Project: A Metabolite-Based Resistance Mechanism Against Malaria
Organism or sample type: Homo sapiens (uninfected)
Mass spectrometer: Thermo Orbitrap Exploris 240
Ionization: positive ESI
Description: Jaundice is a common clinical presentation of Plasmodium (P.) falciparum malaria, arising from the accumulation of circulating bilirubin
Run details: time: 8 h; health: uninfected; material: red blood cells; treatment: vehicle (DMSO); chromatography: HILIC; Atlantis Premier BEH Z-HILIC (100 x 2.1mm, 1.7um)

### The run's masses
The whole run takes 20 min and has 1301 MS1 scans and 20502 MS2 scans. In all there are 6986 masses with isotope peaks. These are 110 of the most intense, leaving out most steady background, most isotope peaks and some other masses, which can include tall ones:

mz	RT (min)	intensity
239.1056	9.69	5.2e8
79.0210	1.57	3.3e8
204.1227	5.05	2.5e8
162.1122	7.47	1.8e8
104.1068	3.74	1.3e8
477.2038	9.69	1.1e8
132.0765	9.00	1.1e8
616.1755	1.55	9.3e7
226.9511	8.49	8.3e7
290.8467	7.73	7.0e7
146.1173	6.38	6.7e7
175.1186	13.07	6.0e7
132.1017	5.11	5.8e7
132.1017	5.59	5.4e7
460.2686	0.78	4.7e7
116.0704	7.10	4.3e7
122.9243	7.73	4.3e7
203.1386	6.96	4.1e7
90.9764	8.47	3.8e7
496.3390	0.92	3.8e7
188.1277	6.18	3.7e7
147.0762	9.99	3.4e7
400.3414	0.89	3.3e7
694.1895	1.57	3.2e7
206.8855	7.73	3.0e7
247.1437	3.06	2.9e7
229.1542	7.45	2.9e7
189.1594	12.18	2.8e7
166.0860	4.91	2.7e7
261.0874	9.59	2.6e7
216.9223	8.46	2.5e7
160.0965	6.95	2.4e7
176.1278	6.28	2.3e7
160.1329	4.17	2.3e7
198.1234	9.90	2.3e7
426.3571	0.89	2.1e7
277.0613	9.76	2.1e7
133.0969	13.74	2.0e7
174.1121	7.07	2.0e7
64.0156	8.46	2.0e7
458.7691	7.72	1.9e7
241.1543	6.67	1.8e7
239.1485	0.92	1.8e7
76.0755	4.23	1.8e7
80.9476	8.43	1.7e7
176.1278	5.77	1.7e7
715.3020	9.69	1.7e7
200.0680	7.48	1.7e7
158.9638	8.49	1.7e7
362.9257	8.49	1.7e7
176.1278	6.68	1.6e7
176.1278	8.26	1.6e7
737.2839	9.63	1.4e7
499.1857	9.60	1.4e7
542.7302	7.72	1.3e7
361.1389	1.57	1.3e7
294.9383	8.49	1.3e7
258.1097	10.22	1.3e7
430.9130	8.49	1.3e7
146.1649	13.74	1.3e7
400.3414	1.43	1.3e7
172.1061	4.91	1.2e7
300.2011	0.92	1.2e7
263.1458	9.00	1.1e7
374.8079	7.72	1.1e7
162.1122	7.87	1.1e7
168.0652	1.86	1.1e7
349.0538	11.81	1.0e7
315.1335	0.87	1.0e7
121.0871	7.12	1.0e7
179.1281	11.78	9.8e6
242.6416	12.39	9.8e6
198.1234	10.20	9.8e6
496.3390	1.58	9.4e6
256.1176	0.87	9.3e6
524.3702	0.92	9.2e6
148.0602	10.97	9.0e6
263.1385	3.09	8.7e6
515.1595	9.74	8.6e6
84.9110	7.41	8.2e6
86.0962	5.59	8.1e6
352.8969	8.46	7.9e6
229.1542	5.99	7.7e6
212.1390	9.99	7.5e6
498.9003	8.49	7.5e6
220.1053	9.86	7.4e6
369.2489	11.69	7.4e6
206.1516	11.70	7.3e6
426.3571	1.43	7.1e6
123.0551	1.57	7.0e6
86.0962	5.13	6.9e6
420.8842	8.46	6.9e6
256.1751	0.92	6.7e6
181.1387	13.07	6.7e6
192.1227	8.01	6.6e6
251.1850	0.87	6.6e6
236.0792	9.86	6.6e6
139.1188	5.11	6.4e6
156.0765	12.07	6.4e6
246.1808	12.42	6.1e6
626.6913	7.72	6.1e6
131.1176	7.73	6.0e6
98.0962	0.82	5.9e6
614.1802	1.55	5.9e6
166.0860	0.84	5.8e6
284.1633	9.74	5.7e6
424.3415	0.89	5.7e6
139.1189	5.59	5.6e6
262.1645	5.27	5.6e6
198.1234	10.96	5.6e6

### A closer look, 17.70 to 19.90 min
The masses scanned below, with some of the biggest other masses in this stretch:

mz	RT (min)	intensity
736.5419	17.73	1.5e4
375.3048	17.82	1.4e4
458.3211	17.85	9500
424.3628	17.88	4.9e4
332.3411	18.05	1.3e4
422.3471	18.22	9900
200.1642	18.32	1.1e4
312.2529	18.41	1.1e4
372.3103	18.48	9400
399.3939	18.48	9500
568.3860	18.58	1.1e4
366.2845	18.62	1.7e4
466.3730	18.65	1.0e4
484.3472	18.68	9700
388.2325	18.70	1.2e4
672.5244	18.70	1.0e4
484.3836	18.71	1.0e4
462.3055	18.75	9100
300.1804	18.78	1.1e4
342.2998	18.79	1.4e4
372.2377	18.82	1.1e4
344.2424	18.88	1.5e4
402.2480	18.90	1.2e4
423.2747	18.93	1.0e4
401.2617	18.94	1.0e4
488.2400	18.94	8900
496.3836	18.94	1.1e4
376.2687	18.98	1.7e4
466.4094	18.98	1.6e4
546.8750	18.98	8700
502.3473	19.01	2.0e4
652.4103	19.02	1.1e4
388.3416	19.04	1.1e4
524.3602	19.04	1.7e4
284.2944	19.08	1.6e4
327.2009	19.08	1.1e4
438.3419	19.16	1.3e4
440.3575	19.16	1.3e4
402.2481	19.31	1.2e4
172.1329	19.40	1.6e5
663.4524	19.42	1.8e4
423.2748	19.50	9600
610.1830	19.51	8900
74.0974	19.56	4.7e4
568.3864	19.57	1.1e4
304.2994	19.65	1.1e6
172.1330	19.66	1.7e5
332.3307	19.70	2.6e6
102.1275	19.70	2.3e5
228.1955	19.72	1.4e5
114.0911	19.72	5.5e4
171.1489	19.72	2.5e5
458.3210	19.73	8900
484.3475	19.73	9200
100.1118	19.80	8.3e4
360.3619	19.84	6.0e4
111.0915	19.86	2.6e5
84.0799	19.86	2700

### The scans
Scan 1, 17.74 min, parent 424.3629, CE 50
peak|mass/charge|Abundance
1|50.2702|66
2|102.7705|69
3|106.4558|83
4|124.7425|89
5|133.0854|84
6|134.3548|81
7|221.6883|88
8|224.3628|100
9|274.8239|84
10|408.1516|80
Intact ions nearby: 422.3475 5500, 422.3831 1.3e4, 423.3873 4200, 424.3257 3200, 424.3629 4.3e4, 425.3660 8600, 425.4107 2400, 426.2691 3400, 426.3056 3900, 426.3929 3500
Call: Best ion formula, uncertain: C22H50NO6+. Some main peaks are unassigned, so the spectrum may be mixed.

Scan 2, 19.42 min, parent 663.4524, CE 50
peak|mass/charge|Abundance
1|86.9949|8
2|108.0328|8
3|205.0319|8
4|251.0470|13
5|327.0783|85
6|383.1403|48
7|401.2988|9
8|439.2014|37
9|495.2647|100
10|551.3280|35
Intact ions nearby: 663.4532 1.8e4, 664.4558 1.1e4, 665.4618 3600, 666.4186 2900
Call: Likely Tris(2,4-di-tert-butylphenyl)phosphate, CC(C)(C)c1ccc(OP(=O)(Oc2ccc(C(C)(C)C)cc2C(C)(C)C)Oc2ccc(C(C)(C)C)cc2C(C)(C)C)c(C(C)(C)C)c1 or a close isomer (C42H63O4P, [M+H]+). Estimated probability 0.77. Likely class: Organic phosphoric acids and derivatives.
Peak assignments:
  551.3280: C34H48O4P+
  495.2647: C30H40O4P+
  383.1403: C22H24O4P+
  327.0783: C18H16O4P+
  251.0470: C12H12O4P+
Possible structures for C42H63O4P [M+H]+ (probability):
  Tris(2,4-di-tert-butylphenyl)phosphate, CC(C)(C)c1ccc(OP(=O)(Oc2ccc(C(C)(C)C)cc2C(C)(C)C)Oc2ccc(C(C)(C)C)cc2C(C)(C)C)c(C(C)(C)C)c1, p=30%
  tris(3,5-ditert-butylphenyl) phosphate, CC(C)(C)c1cc(OP(=O)(Oc2cc(C(C)(C)C)cc(C(C)(C)C)c2)Oc2cc(C(C)(C)C)cc(C(C)(C)C)c2)cc(C(C)(C)C)c1, p=5%
  tris[2-(2,4,4-trimethylpentan-2-yl)phenyl] phosphate, CC(C)(C)CC(C)(C)c1ccccc1OP(=O)(Oc1ccccc1C(C)(C)CC(C)(C)C)Oc1ccccc1C(C)(C)CC(C)(C)C, p=5%
  not listed, p=60%

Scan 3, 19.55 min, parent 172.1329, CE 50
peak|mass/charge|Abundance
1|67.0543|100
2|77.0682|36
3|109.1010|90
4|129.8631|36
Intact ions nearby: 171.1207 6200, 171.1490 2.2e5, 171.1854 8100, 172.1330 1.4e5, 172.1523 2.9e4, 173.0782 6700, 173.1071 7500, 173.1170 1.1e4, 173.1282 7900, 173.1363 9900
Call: Ion formula C9H18NO2+; adduct and structure open. Estimated probability 0.99.
Peak assignments:
  109.1010: C8H13+
  67.0543: C5H7+

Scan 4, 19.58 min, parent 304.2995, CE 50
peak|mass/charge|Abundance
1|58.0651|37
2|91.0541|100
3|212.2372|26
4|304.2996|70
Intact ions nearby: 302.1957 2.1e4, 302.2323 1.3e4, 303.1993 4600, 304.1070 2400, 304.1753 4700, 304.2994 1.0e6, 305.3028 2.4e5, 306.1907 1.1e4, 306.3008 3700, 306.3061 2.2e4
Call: Ion formula C21H38N+; adduct and structure open. Estimated probability 1.00. Likely class: Benzene and substituted derivatives.
Peak assignments:
  304.2996: C21H38N+ precursor
  212.2372: C14H30N+
  91.0541: C7H7+
  58.0651: C3H8N+

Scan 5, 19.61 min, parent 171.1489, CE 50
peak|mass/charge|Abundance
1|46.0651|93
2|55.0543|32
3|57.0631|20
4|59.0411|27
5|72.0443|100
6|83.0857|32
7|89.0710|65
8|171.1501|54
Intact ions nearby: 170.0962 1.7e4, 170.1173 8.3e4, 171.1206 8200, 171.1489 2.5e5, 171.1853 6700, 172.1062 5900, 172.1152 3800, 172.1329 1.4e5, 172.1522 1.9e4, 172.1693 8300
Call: 3-Cyclohexyl-1,1-dimethylurea, CN(C)C(=O)NC1CCCCC1; C9H18N2O, [M+H]+. No standard was run. Estimated probability 0.92. Likely class: Organic carbonic acids and derivatives.
Peak assignments:
  171.1501: C9H19N2O+ precursor
  89.0710: C3H9N2O+
  83.0857: C6H11+ from *C1CCCCC1
  72.0443: C3H6NO+
  55.0543: C4H7+
  46.0651: C2H8N+
Possible structures for C9H18N2O [M+H]+ (probability):
  3-Cyclohexyl-1,1-dimethylurea, CN(C)C(=O)NC1CCCCC1, p=92%
  not listed, p=8%

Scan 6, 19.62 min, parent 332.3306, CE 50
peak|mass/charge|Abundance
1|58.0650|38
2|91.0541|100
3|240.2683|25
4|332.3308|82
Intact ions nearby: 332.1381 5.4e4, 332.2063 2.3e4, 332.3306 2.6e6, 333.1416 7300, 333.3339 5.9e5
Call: [M]+ of C23H42N: Benzyl-dimethyl-tetradecylammonium, CCCCCCCCCCCCCC[N+](C)(C)Cc1ccccc1, or an isomer much like it. Estimated probability 0.97. Likely class: Benzene and substituted derivatives.
Peak assignments:
  332.3308: C23H42N+ precursor
  240.2683: C16H34N+
  91.0541: C7H7+
  58.0650: C3H8N+

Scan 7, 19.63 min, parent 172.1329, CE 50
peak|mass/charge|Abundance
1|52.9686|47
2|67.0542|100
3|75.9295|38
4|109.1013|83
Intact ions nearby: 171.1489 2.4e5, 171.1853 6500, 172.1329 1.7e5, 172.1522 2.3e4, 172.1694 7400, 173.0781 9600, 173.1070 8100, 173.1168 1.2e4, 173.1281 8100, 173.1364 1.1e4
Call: Ion formula C9H18NO2+; adduct and structure open. Estimated probability 0.99.
Peak assignments:
  109.1013: C8H13+
  67.0542: C5H7+

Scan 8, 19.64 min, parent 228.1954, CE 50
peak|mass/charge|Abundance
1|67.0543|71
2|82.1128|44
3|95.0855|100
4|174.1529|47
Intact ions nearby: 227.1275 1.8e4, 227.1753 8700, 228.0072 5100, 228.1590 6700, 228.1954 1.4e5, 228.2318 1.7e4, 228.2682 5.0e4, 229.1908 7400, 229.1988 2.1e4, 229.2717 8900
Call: Ion formula C13H26NO2+; adduct and structure open. Estimated probability 0.99.
Peak assignments:
  95.0855: C7H11+
  67.0543: C5H7+

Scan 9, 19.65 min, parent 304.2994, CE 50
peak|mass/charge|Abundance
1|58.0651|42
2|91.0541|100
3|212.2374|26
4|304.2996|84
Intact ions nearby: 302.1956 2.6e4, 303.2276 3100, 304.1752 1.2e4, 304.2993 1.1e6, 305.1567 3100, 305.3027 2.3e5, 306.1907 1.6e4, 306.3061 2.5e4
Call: [M]+ of C21H38N: Benzododecinium, CCCCCCCCCCCC[N+](C)(C)Cc1ccccc1, or an isomer much like it. Estimated probability 0.97. Likely class: Benzene and substituted derivatives.
Peak assignments:
  304.2996: C21H38N+ precursor
  212.2374: C14H30N+
  91.0541: C7H7+
  58.0651: C3H8N+

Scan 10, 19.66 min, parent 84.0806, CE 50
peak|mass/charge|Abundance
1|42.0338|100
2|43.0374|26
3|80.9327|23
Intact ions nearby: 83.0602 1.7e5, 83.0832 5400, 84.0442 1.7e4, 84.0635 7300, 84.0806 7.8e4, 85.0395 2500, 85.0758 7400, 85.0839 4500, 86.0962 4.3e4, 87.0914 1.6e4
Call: Ion formula C5H10N+; adduct and structure open. Possibly formed in the source. Estimated probability 1.00.
Peak assignments:
  42.0338: C2H4N+

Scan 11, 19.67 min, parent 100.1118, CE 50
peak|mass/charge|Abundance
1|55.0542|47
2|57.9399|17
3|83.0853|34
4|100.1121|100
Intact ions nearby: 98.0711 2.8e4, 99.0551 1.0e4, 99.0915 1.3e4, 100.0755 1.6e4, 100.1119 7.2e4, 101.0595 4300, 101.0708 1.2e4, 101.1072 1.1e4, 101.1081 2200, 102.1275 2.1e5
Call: Ion formula C6H14N+; adduct and structure open. Estimated probability 1.00.
Peak assignments:
  100.1121: C6H14N+ precursor
  83.0853: C6H11+
  55.0542: C4H7+

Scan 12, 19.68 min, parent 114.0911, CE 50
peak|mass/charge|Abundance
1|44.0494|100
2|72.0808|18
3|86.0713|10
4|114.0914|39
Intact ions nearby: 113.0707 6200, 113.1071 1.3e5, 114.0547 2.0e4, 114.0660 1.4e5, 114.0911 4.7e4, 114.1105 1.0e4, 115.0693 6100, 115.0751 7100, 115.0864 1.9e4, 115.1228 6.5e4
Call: Ion formula C6H12NO+; adduct and structure open. Estimated probability 0.99.
Peak assignments:
  114.0914: C6H12NO+ precursor
  72.0808: C4H10N+
  44.0494: C2H6N+

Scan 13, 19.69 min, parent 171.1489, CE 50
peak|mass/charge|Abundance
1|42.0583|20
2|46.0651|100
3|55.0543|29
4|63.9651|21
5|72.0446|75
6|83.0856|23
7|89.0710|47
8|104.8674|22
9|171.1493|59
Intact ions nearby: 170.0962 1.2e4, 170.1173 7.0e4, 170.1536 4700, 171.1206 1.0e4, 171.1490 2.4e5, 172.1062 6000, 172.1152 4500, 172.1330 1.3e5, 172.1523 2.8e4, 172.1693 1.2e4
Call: 3-Cyclohexyl-1,1-dimethylurea, CN(C)C(=O)NC1CCCCC1; C9H18N2O, [M+H]+. No standard was run. Estimated probability 0.91. Likely class: Organic carbonic acids and derivatives.
Peak assignments:
  171.1493: C9H19N2O+ precursor
  89.0710: C3H9N2O+
  83.0856: C6H11+ from *C1CCCCC1
  72.0446: C3H6NO+
  55.0543: C4H7+
  46.0651: C2H8N+
Possible structures for C9H18N2O [M+H]+ (probability):
  3-Cyclohexyl-1,1-dimethylurea, CN(C)C(=O)NC1CCCCC1, p=91%
  not listed, p=9%

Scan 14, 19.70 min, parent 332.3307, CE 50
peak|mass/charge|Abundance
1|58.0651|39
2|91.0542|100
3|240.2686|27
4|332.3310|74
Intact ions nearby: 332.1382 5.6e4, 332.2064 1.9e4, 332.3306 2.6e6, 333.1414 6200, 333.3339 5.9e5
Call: [M]+ of C23H42N: Benzyl-dimethyl-tetradecylammonium, CCCCCCCCCCCCCC[N+](C)(C)Cc1ccccc1, or an isomer much like it. Estimated probability 0.97. Likely class: Benzene and substituted derivatives.
Peak assignments:
  332.3310: C23H42N+ precursor
  240.2686: C16H34N+
  91.0542: C7H7+
  58.0651: C3H8N+

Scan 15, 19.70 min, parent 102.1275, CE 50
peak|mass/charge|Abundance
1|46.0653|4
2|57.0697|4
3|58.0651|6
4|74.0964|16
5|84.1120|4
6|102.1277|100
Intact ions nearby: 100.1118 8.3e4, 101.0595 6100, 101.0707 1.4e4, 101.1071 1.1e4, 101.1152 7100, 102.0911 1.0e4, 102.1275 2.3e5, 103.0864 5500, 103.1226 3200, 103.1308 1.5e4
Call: Ion formula C6H16N+; adduct and structure open. Estimated probability 1.00. Likely class: Organonitrogen compounds.
Peak assignments:
  102.1277: C6H16N+ precursor
  74.0964: C4H12N+
  58.0651: C3H8N+
  57.0697: C4H9+
  46.0653: C2H8N+

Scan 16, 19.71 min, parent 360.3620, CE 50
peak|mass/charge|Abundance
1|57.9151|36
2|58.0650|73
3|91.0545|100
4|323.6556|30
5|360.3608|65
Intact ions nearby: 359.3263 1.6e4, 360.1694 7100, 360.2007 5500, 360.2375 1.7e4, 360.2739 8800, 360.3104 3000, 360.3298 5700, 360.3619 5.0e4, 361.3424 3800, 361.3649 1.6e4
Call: Ion formula C25H46N+; adduct and structure open. Estimated probability 0.95. Likely class: Benzene and substituted derivatives.
Peak assignments:
  360.3608: C25H46N+ precursor
  91.0545: C7H7+
  58.0650: C3H8N+

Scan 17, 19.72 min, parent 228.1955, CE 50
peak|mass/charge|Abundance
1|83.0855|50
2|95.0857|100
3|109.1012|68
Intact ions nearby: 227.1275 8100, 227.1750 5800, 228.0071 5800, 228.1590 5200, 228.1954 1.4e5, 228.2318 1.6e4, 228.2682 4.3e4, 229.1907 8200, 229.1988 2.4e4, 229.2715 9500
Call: Ion formula C13H26NO2+; adduct and structure open. Estimated probability 0.99.
Peak assignments:
  109.1012: C8H13+
  95.0857: C7H11+
  83.0855: C6H11+

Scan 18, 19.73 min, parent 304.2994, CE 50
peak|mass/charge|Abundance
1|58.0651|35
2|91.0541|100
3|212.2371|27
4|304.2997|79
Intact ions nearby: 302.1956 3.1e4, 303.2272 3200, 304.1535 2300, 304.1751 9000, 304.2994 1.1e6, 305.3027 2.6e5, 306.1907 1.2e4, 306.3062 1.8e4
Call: [M]+ of C21H38N: Benzododecinium, CCCCCCCCCCCC[N+](C)(C)Cc1ccccc1, or an isomer much like it. Estimated probability 0.97. Likely class: Benzene and substituted derivatives.
Peak assignments:
  304.2997: C21H38N+ precursor
  212.2371: C14H30N+
  91.0541: C7H7+
  58.0651: C3H8N+

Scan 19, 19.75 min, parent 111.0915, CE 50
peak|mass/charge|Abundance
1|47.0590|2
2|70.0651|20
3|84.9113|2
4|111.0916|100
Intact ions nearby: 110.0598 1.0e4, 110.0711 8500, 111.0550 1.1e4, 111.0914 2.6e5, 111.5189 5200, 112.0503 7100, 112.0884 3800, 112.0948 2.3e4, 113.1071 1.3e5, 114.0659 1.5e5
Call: Ion formula C6H11N2+; adduct and structure open. Estimated probability 0.99.
Peak assignments:
  111.0916: C6H11N2+ precursor
  70.0651: C4H8N+

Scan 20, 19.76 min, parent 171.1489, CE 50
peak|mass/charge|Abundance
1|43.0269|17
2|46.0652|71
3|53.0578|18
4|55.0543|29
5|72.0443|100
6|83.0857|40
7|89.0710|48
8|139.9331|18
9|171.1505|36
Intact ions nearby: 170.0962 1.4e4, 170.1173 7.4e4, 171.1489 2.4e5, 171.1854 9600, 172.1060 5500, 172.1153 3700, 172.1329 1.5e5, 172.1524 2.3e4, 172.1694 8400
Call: 3-Cyclohexyl-1,1-dimethylurea, CN(C)C(=O)NC1CCCCC1; C9H18N2O, [M+H]+. No standard was run. Estimated probability 0.91. Likely class: Organic carbonic acids and derivatives.
Peak assignments:
  171.1505: C9H19N2O+ precursor
  89.0710: C3H9N2O+
  83.0857: C6H11+ from *C1CCCCC1
  72.0443: C3H6NO+
  55.0543: C4H7+
  46.0652: C2H8N+
Possible structures for C9H18N2O [M+H]+ (probability):
  3-Cyclohexyl-1,1-dimethylurea, CN(C)C(=O)NC1CCCCC1, p=91%
  not listed, p=9%

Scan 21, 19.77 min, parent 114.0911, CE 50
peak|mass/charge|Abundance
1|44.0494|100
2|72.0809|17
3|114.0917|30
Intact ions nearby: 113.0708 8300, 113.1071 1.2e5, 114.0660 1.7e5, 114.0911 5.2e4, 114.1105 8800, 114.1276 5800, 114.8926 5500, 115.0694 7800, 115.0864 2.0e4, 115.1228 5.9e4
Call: Ion formula C6H12NO+; adduct and structure open. Estimated probability 0.96.
Peak assignments:
  114.0917: C6H12NO+ precursor
  72.0809: C4H10N+
  44.0494: C2H6N+

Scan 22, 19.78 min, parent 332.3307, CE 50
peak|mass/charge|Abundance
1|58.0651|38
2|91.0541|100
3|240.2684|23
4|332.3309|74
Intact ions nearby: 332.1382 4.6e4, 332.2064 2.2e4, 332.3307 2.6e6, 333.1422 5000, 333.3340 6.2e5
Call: [M]+ of C23H42N: Benzyl-dimethyl-tetradecylammonium, CCCCCCCCCCCCCC[N+](C)(C)Cc1ccccc1, or an isomer much like it. Estimated probability 0.97. Likely class: Benzene and substituted derivatives.
Peak assignments:
  332.3309: C23H42N+ precursor
  240.2684: C16H34N+
  91.0541: C7H7+
  58.0651: C3H8N+

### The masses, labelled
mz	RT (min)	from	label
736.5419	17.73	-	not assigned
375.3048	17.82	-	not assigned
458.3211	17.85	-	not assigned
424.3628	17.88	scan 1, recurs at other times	tentatively C22H50NO6+ (the spectrum may be mixed) (perhaps background, or a peak's tail)
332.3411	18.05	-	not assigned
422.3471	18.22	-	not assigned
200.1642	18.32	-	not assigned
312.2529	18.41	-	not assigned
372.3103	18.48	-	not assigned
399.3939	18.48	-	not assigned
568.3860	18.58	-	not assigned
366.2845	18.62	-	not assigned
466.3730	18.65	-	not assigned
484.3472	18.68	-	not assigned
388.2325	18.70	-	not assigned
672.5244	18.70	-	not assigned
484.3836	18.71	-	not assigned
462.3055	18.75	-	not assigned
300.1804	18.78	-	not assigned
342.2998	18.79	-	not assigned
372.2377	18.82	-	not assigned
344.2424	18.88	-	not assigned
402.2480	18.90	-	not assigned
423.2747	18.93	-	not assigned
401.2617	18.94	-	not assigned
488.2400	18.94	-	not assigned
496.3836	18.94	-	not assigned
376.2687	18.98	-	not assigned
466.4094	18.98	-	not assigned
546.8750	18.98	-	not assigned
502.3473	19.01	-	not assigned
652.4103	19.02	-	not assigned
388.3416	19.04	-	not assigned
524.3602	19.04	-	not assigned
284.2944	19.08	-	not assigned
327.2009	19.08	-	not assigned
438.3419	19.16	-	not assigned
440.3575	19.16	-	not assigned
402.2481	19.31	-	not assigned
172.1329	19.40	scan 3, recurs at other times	C9H18NO2+ (perhaps background, or a peak's tail)
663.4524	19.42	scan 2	likely Tris(2,4-di-tert-butylphenyl)phosphate or an isomer, C42H63O4P [M+H]+, usually a lab contaminant
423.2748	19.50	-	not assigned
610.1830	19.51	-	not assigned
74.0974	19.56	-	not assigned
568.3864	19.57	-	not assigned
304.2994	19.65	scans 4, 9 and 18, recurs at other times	Benzododecinium or an isomer, C21H38N [M]+, usually a lab contaminant (perhaps background, or a peak's tail)
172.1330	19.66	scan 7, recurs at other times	C9H18NO2+ (perhaps background, or a peak's tail)
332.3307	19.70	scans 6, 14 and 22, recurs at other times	Benzyl-dimethyl-tetradecylammonium or an isomer, C23H42N [M]+, usually a lab contaminant (perhaps background, or a peak's tail)
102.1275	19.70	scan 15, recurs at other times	C6H16N+ (perhaps background, or a peak's tail)
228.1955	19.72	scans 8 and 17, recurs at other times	C13H26NO2+ (perhaps background, or a peak's tail)
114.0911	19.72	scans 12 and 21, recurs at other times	C6H12NO+ (perhaps background, or a peak's tail)
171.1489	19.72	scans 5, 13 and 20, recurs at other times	3-Cyclohexyl-1,1-dimethylurea, C9H18N2O [M+H]+ (perhaps background, or a peak's tail)
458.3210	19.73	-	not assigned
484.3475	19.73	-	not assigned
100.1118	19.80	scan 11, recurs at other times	C6H14N+ (perhaps background, or a peak's tail)
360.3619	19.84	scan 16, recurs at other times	C25H46N+ (perhaps background, or a peak's tail)
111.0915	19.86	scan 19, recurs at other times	C6H11N2+ (perhaps background, or a peak's tail)
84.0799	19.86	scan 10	C5H10N+